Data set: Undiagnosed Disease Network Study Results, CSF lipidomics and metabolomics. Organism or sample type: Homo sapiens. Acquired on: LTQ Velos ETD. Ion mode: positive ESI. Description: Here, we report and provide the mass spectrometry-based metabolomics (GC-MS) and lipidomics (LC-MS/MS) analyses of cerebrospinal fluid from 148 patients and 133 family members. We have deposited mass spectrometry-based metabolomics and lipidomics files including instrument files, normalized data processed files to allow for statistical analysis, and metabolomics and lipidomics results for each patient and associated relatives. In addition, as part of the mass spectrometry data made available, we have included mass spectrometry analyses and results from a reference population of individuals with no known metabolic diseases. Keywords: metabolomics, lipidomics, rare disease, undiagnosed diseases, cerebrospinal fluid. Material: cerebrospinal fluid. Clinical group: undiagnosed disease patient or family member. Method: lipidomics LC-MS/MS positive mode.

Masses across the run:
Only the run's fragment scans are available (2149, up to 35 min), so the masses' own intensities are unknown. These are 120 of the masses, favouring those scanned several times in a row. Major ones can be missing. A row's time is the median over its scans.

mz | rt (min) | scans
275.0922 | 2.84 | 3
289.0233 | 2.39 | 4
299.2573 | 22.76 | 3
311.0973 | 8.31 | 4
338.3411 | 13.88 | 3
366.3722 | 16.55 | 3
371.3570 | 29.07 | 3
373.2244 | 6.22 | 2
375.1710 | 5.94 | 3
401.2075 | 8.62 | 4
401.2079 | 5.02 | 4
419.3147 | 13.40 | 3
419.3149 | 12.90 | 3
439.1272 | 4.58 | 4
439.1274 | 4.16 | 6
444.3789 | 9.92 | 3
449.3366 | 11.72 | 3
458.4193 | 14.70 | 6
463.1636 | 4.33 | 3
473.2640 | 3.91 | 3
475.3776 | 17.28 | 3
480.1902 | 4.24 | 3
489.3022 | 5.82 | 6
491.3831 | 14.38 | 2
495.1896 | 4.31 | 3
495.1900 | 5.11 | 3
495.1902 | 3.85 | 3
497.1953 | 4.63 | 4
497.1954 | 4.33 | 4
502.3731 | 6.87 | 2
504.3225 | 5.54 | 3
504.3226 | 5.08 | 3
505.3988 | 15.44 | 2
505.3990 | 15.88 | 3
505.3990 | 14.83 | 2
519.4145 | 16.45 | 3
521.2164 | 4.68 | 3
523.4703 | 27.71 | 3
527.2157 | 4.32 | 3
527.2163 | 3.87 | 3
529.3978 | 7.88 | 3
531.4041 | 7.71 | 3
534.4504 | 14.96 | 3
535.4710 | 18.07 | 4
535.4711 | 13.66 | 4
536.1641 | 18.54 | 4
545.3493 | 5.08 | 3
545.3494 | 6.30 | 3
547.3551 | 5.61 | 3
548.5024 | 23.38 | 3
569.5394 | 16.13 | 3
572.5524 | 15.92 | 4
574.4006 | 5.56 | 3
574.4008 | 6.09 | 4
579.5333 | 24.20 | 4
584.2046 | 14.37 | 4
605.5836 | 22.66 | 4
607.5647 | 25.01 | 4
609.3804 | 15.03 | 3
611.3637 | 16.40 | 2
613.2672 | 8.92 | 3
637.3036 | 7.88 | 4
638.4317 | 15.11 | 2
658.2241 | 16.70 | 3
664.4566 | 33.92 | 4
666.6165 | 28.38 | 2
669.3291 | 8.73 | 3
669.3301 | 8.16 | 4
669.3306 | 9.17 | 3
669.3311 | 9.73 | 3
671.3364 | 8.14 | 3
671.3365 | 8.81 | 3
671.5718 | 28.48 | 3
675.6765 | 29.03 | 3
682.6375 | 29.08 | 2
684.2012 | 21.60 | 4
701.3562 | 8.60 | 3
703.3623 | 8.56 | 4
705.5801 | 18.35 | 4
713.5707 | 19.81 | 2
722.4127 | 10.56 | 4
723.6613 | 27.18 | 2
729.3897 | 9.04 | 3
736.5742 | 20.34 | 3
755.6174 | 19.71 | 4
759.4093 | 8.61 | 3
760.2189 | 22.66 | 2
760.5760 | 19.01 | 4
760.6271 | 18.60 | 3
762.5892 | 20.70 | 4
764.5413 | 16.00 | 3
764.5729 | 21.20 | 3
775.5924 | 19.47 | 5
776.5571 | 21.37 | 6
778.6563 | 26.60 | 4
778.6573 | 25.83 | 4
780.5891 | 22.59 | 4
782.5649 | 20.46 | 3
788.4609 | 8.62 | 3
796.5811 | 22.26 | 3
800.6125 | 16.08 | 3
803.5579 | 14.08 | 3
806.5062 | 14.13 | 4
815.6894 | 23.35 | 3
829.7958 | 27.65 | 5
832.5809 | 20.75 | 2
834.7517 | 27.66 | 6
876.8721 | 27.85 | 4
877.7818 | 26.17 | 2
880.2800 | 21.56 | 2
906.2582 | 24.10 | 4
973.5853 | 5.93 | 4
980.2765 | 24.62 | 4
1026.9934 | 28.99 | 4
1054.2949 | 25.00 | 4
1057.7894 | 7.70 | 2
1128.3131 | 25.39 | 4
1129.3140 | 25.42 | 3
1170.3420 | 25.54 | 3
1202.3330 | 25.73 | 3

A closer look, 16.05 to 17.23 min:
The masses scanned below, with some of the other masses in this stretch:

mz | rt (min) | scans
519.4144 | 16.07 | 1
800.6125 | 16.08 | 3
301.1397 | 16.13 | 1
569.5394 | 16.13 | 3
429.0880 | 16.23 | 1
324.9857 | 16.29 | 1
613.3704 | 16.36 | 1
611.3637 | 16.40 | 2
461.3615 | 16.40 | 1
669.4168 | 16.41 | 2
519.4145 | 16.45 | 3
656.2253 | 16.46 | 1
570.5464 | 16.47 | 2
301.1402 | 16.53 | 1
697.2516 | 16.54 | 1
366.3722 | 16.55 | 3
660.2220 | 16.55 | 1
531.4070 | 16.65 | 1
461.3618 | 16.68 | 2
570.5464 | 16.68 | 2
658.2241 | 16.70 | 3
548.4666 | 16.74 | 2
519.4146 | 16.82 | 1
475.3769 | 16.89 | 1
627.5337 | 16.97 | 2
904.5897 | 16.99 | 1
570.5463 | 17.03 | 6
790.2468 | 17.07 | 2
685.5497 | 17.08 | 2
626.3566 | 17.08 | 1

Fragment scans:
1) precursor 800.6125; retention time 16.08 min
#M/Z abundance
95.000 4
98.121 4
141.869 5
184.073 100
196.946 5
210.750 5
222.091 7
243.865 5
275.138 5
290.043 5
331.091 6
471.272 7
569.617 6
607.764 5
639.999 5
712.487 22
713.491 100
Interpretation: Precursor ion composition C45H87NO8P+; no structure assigned.
Peak formulas, by exact mass: 184.073 C5H15NO4P+; 222.091 C15H12NO+; 290.043 C10H13NO7P+

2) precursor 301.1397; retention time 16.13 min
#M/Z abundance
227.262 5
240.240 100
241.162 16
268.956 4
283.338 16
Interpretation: Tentative composition C16H22NaO4+. A better scan would help confirm this.

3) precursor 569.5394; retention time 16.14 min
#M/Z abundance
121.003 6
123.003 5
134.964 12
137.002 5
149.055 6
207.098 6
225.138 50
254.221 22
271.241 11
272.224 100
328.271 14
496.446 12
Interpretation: Candidate ion formulas, none certain: C38H69N2O+, score 0.23. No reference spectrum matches.

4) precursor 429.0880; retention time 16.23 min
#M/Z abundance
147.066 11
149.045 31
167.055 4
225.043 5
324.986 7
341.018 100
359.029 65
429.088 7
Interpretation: Likely siloxane background ion. Confidence 0.95.

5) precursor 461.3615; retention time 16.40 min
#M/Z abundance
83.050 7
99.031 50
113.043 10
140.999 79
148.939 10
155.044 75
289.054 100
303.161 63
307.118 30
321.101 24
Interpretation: Ion formula C29H49O4+; adduct and structure open. A better scan would help confirm this. Some main peaks are unassigned, so the spectrum may be mixed.

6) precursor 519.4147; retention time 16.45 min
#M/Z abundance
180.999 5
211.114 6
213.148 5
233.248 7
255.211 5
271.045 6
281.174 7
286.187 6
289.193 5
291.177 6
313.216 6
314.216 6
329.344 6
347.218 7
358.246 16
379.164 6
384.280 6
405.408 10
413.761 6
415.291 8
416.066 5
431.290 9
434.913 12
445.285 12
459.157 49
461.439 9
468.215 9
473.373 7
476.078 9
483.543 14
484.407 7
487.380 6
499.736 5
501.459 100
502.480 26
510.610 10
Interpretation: Tentative composition C31H55N2O4+. A better scan would help confirm this. Some main peaks are unassigned, so the spectrum may be mixed.

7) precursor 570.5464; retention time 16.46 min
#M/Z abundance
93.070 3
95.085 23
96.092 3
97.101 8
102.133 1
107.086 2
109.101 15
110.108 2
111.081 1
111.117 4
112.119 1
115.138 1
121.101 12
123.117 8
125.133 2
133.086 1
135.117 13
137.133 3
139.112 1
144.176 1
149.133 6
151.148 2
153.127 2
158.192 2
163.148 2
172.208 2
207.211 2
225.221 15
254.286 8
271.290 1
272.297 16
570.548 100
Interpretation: Fragments with one fitting formula: 163.148 C12H19+, 151.148 C11H19+, 149.133 C11H17+, 139.112 C9H15O+, 137.133 C10H17+, 135.117 C10H15+, 133.086 C6H13O3+, 125.133 C9H17+, 123.117 C9H15+, 121.101 C9H13+, 111.117 C8H15+, 109.101 C8H13+, 107.086 C8H11+, 97.101 C7H13+, 95.085 C7H11+, 93.070 C7H9+. Formula: undetermined. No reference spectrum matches.

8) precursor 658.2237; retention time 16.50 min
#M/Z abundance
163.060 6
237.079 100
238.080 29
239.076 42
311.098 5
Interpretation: Candidate ion formulas, none certain: C34H37NNaO11+, score 0.09. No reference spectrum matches.

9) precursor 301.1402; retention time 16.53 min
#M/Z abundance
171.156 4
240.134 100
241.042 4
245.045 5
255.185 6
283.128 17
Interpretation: Ion formula C16H22NaO4+; adduct and structure open. This ion alone may not settle the call.

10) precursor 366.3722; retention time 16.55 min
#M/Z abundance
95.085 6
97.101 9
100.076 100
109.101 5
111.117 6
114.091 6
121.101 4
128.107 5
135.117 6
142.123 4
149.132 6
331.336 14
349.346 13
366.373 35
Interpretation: Tentatively the lipid FA 24:1 amide (C24H47NO, [M+H]+). Confidence 0.59.
Peak formulas, by exact mass: 95.085 C7H11+; 97.101 C7H13+; 100.076 C5H10NO+; 109.101 C8H13+; 111.117 C8H15+; 114.091 C6H12NO+; 121.101 C9H13+; 128.107 C7H14NO+; 135.117 C10H15+; 142.123 C8H16NO+; 149.132 C11H17+; 331.336 C24H43+ (H2O + NH3 lost); 349.346 C24H45O+ (NH3 lost); 366.373 precursor

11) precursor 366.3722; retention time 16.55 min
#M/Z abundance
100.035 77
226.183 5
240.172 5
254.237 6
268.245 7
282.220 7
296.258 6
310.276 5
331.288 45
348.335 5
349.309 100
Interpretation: Ion formula C24H48NO+; adduct and structure open. A better scan would help confirm this. Some main peaks are unassigned, so the spectrum may be mixed.

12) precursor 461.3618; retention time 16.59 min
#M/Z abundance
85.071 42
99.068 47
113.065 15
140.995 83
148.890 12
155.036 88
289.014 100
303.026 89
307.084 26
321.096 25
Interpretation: Ion formula C29H49O4+; adduct and structure open. A better scan would help confirm this. Some main peaks are unassigned, so the spectrum may be mixed.

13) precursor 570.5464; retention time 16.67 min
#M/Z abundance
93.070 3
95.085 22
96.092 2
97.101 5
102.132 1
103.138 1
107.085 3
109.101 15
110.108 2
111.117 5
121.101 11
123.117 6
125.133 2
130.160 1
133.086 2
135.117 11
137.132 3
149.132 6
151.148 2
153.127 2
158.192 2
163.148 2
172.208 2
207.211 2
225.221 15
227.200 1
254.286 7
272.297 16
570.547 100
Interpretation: Fragments with one fitting formula: 163.148 C12H19+, 153.127 C10H17O+, 151.148 C11H19+, 149.132 C11H17+, 137.132 C10H17+, 135.117 C10H15+, 133.086 C6H13O3+, 125.133 C9H17+, 123.117 C9H15+, 121.101 C9H13+, 111.117 C8H15+, 109.101 C8H13+, 107.085 C8H11+, 97.101 C7H13+, 95.085 C7H11+, 93.070 C7H9+. Formula: undetermined. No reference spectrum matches.

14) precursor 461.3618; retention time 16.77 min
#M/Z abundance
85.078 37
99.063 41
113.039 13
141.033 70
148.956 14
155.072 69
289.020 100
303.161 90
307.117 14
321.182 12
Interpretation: Ion formula C29H49O4+; adduct and structure open. A better scan would help confirm this. Some main peaks are unassigned, so the spectrum may be mixed.

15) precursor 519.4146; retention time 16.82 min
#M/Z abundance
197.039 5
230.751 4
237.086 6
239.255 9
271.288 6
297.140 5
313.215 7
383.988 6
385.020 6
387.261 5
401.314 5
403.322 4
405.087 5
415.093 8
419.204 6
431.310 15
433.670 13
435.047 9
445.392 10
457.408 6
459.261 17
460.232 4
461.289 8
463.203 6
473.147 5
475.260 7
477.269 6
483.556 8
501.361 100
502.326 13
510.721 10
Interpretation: Tentative composition C31H55N2O4+. A better scan would help confirm this. Some main peaks are unassigned, so the spectrum may be mixed.

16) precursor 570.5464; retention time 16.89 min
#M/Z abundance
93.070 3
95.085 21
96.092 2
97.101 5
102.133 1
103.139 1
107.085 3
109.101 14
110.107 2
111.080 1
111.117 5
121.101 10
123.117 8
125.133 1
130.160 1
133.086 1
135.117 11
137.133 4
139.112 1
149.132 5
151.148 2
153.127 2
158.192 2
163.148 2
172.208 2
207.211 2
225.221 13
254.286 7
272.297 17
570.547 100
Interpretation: Fragments with one fitting formula: 163.148 C12H19+, 153.127 C10H17O+, 151.148 C11H19+, 149.132 C11H17+, 137.133 C10H17+, 135.117 C10H15+, 133.086 C6H13O3+, 125.133 C9H17+, 123.117 C9H15+, 121.101 C9H13+, 111.117 C8H15+, 109.101 C8H13+, 107.085 C8H11+, 97.101 C7H13+, 95.085 C7H11+, 93.070 C7H9+. Formula: undetermined. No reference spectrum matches.

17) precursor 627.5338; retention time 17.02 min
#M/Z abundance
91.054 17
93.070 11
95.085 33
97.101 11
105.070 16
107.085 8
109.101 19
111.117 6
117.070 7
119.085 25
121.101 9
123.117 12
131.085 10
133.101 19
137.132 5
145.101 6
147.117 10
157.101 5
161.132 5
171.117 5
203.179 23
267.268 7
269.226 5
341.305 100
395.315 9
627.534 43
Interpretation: Tentative composition C41H71O4+.
Peak formulas, by exact mass: 91.054 C7H7+; 93.070 C7H9+; 95.085 C7H11+; 97.101 C7H13+; 105.070 C8H9+; 107.085 C8H11+; 109.101 C8H13+; 111.117 C8H15+; 117.070 C9H9+; 119.085 C9H11+; 121.101 C9H13+; 123.117 C9H15+; 131.085 C10H11+; 133.101 C10H13+; 137.132 C10H17+; 145.101 C11H13+; 147.117 C11H15+; 157.101 C12H13+; 161.132 C12H17+; 171.117 C13H15+; 203.179 C15H23+; 267.268 C18H35O+; 269.226 C20H29+; 341.305 C21H41O3+; 395.315 C24H43O4+; 627.534 precursor

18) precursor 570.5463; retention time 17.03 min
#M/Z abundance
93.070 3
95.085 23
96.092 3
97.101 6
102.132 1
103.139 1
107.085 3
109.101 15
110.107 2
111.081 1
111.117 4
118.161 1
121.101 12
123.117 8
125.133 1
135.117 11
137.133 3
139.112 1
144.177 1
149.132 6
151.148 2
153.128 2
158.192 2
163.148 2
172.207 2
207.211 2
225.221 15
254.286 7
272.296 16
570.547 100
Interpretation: Fragments with one fitting formula: 163.148 C12H19+, 153.128 C10H17O+, 151.148 C11H19+, 149.132 C11H17+, 137.133 C10H17+, 135.117 C10H15+, 125.133 C9H17+, 123.117 C9H15+, 121.101 C9H13+, 111.117 C8H15+, 109.101 C8H13+, 107.085 C8H11+, 97.101 C7H13+, 95.085 C7H11+, 93.070 C7H9+. Formula: undetermined. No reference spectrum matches.

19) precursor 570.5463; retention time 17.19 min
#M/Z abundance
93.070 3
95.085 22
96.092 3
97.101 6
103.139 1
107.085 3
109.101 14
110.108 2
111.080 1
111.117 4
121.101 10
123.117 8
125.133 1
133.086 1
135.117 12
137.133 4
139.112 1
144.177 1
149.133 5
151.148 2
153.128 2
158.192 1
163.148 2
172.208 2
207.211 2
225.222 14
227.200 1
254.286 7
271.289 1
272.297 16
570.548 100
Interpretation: Fragments with one fitting formula: 163.148 C12H19+, 153.128 C10H17O+, 151.148 C11H19+, 149.133 C11H17+, 139.112 C9H15O+, 137.133 C10H17+, 135.117 C10H15+, 133.086 C6H13O3+, 125.133 C9H17+, 123.117 C9H15+, 121.101 C9H13+, 111.117 C8H15+, 109.101 C8H13+, 107.085 C8H11+, 97.101 C7H13+, 95.085 C7H11+, 93.070 C7H9+. Formula: undetermined. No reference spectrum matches.

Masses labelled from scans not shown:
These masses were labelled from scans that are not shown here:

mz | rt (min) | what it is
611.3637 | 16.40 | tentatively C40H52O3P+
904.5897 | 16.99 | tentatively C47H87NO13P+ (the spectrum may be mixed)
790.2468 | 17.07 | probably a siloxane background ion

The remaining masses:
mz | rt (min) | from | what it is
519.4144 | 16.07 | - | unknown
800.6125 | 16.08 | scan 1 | C45H87NO8P+
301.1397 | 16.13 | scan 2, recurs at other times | tentatively C16H22NaO4+ (perhaps background, or a peak's tail)
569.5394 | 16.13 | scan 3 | unknown
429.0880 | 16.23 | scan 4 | probably a siloxane background ion
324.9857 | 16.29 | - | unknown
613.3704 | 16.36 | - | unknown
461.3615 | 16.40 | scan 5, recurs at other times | probably C29H49O4+ (the spectrum may be mixed) (perhaps background, or a peak's tail)
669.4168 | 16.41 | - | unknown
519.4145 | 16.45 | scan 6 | tentatively C31H55N2O4+ (the spectrum may be mixed)
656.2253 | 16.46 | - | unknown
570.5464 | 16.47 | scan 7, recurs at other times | unknown (perhaps background, or a peak's tail)
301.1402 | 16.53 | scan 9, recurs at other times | probably C16H22NaO4+ (perhaps background, or a peak's tail)
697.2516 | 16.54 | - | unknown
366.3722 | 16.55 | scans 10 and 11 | tentatively FA 24:1 amide, C24H47NO [M+H]+, usually a lab contaminant
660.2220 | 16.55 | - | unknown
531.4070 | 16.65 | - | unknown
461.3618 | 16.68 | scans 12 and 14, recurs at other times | probably C29H49O4+ (the spectrum may be mixed) (perhaps background, or a peak's tail)
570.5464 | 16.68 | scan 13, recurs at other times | unknown (perhaps background, or a peak's tail)
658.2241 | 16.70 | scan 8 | unknown
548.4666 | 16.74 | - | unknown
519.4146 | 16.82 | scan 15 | tentatively C31H55N2O4+ (the spectrum may be mixed)
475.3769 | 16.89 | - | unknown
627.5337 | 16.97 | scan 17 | tentatively C41H71O4+
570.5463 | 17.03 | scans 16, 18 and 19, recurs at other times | unknown (perhaps background, or a peak's tail)
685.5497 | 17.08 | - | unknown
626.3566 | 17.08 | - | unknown